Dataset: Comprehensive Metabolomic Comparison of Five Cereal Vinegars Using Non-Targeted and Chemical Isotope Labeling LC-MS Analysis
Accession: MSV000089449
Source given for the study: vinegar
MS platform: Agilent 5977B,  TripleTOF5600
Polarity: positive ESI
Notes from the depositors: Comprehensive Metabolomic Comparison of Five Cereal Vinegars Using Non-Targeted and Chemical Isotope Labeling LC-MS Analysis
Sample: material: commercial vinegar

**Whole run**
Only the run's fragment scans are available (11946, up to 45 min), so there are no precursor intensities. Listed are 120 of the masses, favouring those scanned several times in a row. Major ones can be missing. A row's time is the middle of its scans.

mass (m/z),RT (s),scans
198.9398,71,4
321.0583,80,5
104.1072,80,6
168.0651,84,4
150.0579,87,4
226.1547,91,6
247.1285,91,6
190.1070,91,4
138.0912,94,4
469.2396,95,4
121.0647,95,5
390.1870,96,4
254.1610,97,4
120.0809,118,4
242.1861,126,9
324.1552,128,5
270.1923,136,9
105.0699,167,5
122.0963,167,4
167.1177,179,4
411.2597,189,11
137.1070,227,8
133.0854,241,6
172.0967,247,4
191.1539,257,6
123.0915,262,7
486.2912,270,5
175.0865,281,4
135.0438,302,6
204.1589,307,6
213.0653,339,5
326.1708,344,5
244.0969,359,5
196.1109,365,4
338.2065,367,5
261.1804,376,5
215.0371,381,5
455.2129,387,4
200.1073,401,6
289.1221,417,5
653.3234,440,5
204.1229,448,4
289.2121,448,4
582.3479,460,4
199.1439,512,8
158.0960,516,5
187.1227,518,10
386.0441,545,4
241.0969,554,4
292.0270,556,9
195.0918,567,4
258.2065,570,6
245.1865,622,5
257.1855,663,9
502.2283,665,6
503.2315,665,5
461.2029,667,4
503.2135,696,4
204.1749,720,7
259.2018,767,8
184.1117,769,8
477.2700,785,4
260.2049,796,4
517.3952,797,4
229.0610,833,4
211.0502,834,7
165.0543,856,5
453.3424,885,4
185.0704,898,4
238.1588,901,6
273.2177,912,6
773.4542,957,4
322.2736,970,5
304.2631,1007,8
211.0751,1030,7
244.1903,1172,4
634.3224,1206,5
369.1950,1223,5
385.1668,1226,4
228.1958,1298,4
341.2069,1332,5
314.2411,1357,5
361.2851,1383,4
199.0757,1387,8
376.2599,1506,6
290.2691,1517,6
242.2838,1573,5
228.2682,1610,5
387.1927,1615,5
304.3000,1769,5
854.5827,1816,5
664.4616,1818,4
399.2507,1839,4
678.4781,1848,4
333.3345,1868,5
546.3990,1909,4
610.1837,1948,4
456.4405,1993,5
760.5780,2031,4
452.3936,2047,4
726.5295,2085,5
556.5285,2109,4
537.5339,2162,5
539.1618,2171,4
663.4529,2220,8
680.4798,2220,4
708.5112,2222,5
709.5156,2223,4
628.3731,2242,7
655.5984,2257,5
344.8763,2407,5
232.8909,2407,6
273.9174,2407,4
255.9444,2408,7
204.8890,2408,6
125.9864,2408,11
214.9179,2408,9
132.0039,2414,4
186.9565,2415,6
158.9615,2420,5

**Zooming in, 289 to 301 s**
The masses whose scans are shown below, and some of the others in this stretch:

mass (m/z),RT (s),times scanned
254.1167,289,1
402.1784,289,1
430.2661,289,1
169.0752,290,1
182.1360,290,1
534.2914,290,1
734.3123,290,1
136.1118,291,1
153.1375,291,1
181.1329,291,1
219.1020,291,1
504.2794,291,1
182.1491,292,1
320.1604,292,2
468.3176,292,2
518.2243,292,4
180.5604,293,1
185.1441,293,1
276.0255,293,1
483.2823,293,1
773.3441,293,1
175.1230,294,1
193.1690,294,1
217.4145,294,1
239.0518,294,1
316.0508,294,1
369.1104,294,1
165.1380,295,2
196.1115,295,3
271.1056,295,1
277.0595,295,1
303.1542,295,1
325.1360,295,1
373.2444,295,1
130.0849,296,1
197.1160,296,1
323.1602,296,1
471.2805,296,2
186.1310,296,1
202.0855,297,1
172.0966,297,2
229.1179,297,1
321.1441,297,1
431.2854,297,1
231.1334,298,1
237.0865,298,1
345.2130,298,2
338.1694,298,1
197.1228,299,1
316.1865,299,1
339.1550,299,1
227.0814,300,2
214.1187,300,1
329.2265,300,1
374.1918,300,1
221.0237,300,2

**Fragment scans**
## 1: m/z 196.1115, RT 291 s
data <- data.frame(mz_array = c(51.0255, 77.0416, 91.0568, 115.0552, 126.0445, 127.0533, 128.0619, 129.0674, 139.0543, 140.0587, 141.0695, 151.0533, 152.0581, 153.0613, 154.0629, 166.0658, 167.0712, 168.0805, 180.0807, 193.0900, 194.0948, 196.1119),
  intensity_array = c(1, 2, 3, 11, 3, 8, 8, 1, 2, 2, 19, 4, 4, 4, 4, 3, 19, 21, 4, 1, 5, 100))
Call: Ion formula probably C14H14N+. This spectrum alone may not be enough to confirm it. Estimated probability 0.71.
Peaks: 196.1119 = precursor; 180.0807 = C13H10N+ (CH4 lost); 168.0805 = C12H10N+ (C2H4 lost); 166.0658 = C12H8N+ (C2H6 lost); 141.0695 = C11H9+ (C3H5N lost); 139.0543 = C11H7+ (C3H7N lost); 128.0619 = C10H8+•; 115.0552 = C9H7+ (C5H7N lost)

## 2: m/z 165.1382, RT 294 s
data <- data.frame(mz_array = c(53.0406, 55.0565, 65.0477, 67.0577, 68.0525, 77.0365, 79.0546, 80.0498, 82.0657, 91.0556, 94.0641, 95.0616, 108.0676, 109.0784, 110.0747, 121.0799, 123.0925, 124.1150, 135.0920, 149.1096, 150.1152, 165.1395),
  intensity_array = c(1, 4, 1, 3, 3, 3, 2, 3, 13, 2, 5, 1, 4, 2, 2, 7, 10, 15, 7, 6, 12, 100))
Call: The ion is C10H17N2+. Estimated probability 0.93.
Peaks: 165.1395 = precursor; 150.1152 = C9H14N2+•; 135.0920 = C8H11N2+ (C2H6 lost); 123.0925 = C7H11N2+ (C3H6 lost); 108.0676 = C6H8N2+•; 95.0616 = C5H7N2+ (C5H10 lost); 91.0556 = C7H7+ (C3H10N2 lost); 82.0657 = C5H8N+ (C5H9N lost); 80.0498 = C5H6N+ (C5H11N lost); 79.0546 = C6H7+ (C4H10N2 lost)

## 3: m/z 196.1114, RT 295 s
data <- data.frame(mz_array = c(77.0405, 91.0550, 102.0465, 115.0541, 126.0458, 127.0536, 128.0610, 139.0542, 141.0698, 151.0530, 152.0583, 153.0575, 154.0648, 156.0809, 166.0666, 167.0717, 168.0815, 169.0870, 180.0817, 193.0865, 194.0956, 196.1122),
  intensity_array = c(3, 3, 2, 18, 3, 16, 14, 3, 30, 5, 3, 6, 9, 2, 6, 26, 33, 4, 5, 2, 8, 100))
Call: Ion C14H14N+, likely [M+H]+ of C14H13N; structure open. Estimated probability 0.87.
Peaks: 196.1122 = precursor; 180.0817 = C13H10N+ (CH4 lost); 168.0815 = C12H10N+ (C2H4 lost); 166.0666 = C12H8N+ (C2H6 lost); 156.0809 = C11H10N+ (C3H4 lost); 154.0648 = C11H8N+ (C3H6 lost); 153.0575 = C11H7N+•; 141.0698 = C11H9+ (C3H5N lost); 139.0542 = C11H7+ (C3H7N lost); 127.0536 = C10H7+ (C4H7N lost); 115.0541 = C9H7+ (C5H7N lost); 91.0550 = C7H7+ (C7H7N lost)

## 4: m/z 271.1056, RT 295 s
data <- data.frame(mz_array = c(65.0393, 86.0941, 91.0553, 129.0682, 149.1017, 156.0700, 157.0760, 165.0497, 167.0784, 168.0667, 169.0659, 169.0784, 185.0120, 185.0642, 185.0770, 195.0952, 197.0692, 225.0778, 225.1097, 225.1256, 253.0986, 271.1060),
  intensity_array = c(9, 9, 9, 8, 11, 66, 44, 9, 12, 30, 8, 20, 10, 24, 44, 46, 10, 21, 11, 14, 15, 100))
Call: Small ions: 168.0667 C8H10NO3+, 157.0760 C10H9N2+, 91.0553 C7H7+, 65.0393 C5H5+.

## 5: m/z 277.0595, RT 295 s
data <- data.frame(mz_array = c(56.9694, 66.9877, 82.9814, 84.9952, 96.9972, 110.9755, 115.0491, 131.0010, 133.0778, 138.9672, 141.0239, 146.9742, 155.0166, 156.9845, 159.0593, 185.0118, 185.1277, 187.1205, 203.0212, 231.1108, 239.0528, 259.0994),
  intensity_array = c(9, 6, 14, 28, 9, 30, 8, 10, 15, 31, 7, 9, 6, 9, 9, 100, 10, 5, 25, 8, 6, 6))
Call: Reads as metal adduct ion. Estimated probability 0.53.

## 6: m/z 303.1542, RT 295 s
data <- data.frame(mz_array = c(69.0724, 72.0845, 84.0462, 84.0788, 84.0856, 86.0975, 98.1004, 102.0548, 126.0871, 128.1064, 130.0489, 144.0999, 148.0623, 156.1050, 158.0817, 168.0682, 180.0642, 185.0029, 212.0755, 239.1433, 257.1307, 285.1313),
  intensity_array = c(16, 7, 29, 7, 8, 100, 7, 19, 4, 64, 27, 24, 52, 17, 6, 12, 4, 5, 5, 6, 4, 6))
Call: Ion formula probably C13H23N2O6+. This spectrum alone may not be enough to confirm it. Estimated probability 0.65.
Peaks: 168.0682 = C11H8N2+•; 158.0817 = C7H12NO3+ (C6H11NO3 lost); 128.1064 = C7H14NO+ (C6H9NO5 lost); 102.0548 = C4H8NO2+; 86.0975 = C5H12N+
Possible structures for C13H22N2O6 [M+H]+ (probability): CC(=O)NC(CCCN(O)C(=O)C=C(C)CCO)C(=O)O (0.44); something else (0.56)

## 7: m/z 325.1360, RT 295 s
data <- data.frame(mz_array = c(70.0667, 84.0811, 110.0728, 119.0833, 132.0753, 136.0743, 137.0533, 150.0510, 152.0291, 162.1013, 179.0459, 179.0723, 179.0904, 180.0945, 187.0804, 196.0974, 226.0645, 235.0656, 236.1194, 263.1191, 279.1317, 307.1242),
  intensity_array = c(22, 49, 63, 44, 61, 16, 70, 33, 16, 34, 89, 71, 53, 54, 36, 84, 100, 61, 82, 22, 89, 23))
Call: Neutral losses: CH2O2 to 279.1317. Small ions: 84.0811 C5H10N+.

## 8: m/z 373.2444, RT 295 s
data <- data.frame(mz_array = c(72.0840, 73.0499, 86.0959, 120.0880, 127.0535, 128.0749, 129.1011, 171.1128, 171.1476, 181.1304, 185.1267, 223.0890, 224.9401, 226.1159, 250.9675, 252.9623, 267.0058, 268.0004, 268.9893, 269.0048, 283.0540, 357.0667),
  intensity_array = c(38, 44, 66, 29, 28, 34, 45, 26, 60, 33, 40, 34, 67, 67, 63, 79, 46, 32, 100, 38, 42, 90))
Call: Small ions: 86.0959 C5H12N+.

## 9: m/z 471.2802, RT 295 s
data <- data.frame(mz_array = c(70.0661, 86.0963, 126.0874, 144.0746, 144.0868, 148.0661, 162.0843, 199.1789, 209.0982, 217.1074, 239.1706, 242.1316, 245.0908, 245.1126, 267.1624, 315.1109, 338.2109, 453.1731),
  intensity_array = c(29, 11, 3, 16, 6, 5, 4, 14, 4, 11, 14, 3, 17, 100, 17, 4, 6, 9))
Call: Ion formula probably C22H39N4O7+. This spectrum alone may not be enough to confirm it. Estimated probability 0.57.
Peaks: 245.1126 = C10H17N2O5+; 245.0908 = C10H15NO6+•; 239.1706 = C8H23N4O4+; 86.0963 = C5H12N+; 70.0661 = C4H8N+

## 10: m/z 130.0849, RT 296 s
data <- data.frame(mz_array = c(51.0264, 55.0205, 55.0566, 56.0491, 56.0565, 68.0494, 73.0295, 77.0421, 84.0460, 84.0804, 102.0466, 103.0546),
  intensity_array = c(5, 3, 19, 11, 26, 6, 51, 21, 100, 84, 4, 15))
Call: Neutral losses: CH2O2 to 84.0804. Small ions: 84.0804 C5H10N+, 68.0494 C4H6N+, 56.0491 C3H6N+.

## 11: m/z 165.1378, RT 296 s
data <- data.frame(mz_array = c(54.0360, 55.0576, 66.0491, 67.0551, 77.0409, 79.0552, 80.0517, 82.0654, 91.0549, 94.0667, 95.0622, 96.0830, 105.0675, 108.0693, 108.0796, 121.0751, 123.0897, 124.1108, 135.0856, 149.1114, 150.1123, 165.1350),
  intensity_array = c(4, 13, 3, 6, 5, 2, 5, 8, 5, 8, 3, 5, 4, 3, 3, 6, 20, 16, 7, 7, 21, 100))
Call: Small ions: 91.0549 C7H7+, 82.0654 C5H8N+, 79.0552 C6H7+, 67.0551 C5H7+.

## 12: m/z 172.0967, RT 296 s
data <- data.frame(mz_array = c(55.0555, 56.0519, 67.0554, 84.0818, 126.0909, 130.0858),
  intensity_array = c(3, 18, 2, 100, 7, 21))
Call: Ion C8H14NO3+, likely [M+H]+ of C8H13NO3; structure open. Estimated probability 0.93.
Peaks: 130.0858 = C6H12NO2+ (C2H2O lost); 126.0909 = C7H12NO+ (CH2O2 lost); 84.0818 = C5H10N+ (C3H4O3 lost)

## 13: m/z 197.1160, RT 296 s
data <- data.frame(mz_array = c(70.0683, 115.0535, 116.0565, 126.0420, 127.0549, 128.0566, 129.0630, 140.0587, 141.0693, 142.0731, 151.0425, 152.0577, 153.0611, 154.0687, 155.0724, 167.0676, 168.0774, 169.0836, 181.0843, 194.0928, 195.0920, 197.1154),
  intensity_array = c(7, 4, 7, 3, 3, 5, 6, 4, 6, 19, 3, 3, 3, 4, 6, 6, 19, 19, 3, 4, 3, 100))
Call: The ion is C14H14N+. The selected precursor is its M+1 isotope peak.

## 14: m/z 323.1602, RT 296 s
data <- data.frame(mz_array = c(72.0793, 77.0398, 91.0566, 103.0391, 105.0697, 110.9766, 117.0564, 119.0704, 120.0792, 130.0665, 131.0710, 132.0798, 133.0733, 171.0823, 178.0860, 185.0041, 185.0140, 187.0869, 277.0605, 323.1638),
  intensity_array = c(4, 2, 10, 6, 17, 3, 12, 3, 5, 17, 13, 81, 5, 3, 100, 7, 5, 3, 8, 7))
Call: Ion C16H23N2O5+, likely [M+H]+ of C16H22N2O5; structure open. Estimated probability 0.96.
Peaks: 323.1638 = precursor; 178.0860 = C10H12NO2+ (C6H11NO3 lost); 131.0710 = C6H11O3+ (C10H12N2O2 lost); 130.0665 = C9H8N+ (C7H15NO5 lost); 105.0697 = C8H9+; 103.0391 = C4H7O3+
Possible structures for C16H22N2O5 [M+H]+ (probability): CC(C)C(NC(=O)C(Cc1ccccc1)NCC(=O)O)C(=O)O (in silico) (0.17); CC(C)C(NC(=O)CNC(Cc1ccccc1)C(=O)O)C(=O)O (0.08); something else (0.75)

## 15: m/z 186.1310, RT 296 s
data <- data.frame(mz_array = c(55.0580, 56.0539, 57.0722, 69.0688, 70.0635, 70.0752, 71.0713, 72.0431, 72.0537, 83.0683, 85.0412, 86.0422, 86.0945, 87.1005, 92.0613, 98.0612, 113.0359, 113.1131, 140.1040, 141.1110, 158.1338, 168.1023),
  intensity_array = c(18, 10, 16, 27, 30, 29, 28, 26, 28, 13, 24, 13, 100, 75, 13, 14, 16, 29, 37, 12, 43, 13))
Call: Ion formula probably C9H17N2O2+. The selected precursor is its M+1 isotope peak.

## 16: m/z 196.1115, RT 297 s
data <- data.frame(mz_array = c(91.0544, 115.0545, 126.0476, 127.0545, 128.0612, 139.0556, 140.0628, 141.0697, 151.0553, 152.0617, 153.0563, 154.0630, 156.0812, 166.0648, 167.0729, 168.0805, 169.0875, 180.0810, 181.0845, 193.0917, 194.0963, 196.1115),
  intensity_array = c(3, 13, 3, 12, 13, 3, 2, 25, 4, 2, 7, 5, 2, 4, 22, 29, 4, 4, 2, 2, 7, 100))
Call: The ion is C14H14N+. Estimated probability 1.00.
Peaks: 196.1115 = precursor; 180.0810 = C13H10N+ (CH4 lost); 168.0805 = C12H10N+ (C2H4 lost); 167.0729 = C12H9N+•; 166.0648 = C12H8N+ (C2H6 lost); 156.0812 = C11H10N+ (C3H4 lost); 151.0553 = C12H7+ (C2H7N lost); 141.0697 = C11H9+ (C3H5N lost); 139.0556 = C11H7+ (C3H7N lost); 128.0612 = C10H8+•; 127.0545 = C10H7+ (C4H7N lost); 126.0476 = C10H6+•; 115.0545 = C9H7+ (C5H7N lost); 91.0544 = C7H7+ (C7H7N lost)

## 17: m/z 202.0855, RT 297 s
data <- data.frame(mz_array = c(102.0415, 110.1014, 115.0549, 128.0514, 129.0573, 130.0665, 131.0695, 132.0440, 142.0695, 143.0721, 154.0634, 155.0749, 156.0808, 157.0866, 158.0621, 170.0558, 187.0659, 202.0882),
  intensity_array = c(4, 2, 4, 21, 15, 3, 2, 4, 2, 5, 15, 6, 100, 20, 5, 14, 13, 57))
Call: Ion C12H12NO2+, likely [M+H]+ of C12H11NO2; structure open. Estimated probability 0.95.
Peaks: 202.0882 = precursor; 156.0808 = C11H10N+ (CH2O2 lost); 129.0573 = C9H7N+•; 115.0549 = C9H7+ (C3H5NO2 lost)

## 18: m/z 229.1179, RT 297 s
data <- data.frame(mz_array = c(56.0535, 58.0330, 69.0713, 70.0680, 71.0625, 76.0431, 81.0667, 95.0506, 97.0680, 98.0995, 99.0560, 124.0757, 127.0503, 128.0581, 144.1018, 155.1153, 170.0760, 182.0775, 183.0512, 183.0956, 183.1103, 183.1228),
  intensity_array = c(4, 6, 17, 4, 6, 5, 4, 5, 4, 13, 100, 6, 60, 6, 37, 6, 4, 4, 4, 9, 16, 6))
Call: Ion formula probably C10H17N2O4+. This spectrum alone may not be enough to confirm it. Estimated probability 0.81.
Peaks: 144.1018 = C7H14NO2+ (C3H3NO2 lost); 127.0503 = C5H7N2O2+ (C5H10O2 lost); 124.0757 = C7H10NO+ (C3H7NO3 lost); 99.0560 = C4H7N2O+ (C6H10O3 lost)

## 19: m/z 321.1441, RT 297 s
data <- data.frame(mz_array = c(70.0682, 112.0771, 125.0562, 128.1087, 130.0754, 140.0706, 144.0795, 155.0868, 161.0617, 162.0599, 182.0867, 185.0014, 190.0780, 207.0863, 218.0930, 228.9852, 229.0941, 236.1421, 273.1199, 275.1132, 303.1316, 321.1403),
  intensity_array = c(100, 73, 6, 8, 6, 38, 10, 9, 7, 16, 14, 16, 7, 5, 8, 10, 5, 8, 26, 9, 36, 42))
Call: Ion formula probably C16H21N2O5+.

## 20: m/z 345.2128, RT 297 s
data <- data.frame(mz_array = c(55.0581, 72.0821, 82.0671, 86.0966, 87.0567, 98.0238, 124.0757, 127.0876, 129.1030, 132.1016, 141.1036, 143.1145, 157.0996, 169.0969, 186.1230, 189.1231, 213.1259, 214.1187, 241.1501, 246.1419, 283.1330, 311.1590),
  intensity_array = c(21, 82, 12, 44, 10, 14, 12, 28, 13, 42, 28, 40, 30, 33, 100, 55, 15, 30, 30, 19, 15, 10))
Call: Ion C15H29N4O5+, likely [M+H]+ of C15H28N4O5; structure open. Estimated probability 0.93.
Peaks: 241.1501 = C7H21N4O5+ (C8H8 lost); 214.1187 = C9H16N3O3+ (C6H13NO2 lost); 213.1259 = C13H15N3+•; 189.1231 = C8H17N2O3+ (C7H12N2O2 lost); 186.1230 = C8H16N3O2+ (C7H13NO3 lost); 169.0969 = C8H13N2O2+ (C7H16N2O3 lost); 141.1036 = C7H13N2O+; 132.1016 = C6H14NO2+; 129.1030 = C6H13N2O+; 127.0876 = C6H11N2O+; 124.0757 = C7H10NO+; 98.0238 = C4H4NO2+; 86.0966 = C5H12N+; 72.0821 = C4H10N+
Possible structures for C15H28N4O5 [M+H]+ (probability): Asn-Val-Ile, CCC(C)C(NC(=O)C(NC(=O)C(N)CC(N)=O)C(C)C)C(=O)O (0.11); Asn-Val-Leu, CC(C)CC(NC(=O)C(NC(=O)C(N)CC(N)=O)C(C)C)C(=O)O (0.05); something else (0.84)

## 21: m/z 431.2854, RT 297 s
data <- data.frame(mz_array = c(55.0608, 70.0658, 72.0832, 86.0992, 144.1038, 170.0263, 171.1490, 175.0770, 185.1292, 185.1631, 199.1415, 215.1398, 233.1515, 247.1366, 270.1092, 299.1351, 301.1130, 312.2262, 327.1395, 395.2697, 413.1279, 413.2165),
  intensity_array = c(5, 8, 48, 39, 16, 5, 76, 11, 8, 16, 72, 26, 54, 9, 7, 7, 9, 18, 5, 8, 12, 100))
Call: Ion C20H39N4O6+, likely [M+H]+ of C20H38N4O6; structure open. Some main peaks are unassigned, so the spectrum may be mixed.

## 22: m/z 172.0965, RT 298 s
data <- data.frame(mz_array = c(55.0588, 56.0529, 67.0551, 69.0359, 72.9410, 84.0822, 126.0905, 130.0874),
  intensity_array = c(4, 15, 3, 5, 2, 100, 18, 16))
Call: Ion formula probably C8H14NO3+. This spectrum alone may not be enough to confirm it.

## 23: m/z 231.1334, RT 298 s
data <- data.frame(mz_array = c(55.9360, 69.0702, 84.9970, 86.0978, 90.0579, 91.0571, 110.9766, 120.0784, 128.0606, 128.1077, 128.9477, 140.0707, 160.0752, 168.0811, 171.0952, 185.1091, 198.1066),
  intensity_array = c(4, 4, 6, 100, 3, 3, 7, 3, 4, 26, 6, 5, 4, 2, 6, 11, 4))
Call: Small ions: 86.0978 C5H12N+. Tentative formulas, best first: C10H19N2O4+, score 0.31.

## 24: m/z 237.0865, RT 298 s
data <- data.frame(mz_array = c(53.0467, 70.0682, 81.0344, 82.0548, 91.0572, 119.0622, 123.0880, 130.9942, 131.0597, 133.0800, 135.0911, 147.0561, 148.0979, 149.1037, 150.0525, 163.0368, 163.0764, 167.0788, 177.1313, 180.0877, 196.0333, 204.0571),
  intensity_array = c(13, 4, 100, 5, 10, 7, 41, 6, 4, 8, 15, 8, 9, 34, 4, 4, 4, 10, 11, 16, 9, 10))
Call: Ion formula probably C11H13N2O4+. Estimated probability 0.81.
Peaks: 163.0764 = C10H11O2+ (CH2N2O2 lost); 147.0561 = C8H7N2O+ (C3H6O3 lost); 135.0911 = C8H11N2+ (C3H2O4 lost); 81.0344 = C5H5O+ (C6H8N2O3 lost)

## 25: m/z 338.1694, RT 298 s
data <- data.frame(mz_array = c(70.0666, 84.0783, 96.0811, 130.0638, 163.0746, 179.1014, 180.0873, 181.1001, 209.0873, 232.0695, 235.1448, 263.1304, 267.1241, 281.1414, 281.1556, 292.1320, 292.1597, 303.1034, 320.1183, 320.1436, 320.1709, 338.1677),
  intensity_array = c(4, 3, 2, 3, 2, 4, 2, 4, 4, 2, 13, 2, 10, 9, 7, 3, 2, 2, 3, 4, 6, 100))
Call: Small ions: 96.0811 C6H10N+.

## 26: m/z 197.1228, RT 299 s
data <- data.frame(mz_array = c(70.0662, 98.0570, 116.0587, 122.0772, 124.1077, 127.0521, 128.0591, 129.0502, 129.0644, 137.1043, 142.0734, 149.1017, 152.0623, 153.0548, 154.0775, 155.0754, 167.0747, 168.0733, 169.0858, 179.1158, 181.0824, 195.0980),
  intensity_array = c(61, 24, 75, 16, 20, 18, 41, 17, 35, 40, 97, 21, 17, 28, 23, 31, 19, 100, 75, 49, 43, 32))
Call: Neutral losses: C3H6 to 155.0754.

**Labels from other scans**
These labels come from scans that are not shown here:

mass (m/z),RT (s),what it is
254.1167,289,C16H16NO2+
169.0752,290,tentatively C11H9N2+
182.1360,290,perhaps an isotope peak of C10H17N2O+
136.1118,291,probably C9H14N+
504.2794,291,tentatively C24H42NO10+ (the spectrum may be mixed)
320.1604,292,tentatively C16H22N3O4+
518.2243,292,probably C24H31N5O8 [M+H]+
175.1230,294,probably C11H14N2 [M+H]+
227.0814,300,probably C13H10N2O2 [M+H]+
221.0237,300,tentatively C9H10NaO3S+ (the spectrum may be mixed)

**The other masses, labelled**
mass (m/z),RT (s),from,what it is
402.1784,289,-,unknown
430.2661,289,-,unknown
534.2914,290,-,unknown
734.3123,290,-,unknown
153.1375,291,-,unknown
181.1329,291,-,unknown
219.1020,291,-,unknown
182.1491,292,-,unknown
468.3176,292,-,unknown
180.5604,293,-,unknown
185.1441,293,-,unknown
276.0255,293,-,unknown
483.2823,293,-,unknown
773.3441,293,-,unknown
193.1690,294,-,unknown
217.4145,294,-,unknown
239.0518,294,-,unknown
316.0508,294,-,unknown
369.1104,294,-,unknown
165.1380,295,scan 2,C10H17N2+
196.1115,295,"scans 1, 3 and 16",probably C14H13N [M+H]+
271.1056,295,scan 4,unknown
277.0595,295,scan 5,probably a metal adduct ion
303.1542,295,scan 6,tentatively C13H23N2O6+
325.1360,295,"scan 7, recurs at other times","unknown (perhaps background, or a peak's tail)"
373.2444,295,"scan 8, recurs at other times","unknown (perhaps background, or a peak's tail)"
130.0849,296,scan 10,unknown
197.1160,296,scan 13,perhaps an isotope peak of C14H14N+
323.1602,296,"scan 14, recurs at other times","probably C16H22N2O5 [M+H]+ (perhaps background, or a peak's tail)"
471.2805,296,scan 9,tentatively C22H39N4O7+
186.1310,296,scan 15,perhaps an isotope peak of C9H17N2O2+
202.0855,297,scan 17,probably C12H11NO2 [M+H]+
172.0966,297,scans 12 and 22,probably C8H13NO3 [M+H]+
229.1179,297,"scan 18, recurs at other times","tentatively C10H17N2O4+ (perhaps background, or a peak's tail)"
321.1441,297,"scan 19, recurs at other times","tentatively C16H21N2O5+ (perhaps background, or a peak's tail)"
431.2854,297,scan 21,probably C20H38N4O6 [M+H]+ (the spectrum may be mixed)
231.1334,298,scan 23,unknown
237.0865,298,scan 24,tentatively C11H13N2O4+
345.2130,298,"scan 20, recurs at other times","probably C15H28N4O5 [M+H]+ (perhaps background, or a peak's tail)"
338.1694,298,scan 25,unknown
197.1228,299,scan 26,unknown
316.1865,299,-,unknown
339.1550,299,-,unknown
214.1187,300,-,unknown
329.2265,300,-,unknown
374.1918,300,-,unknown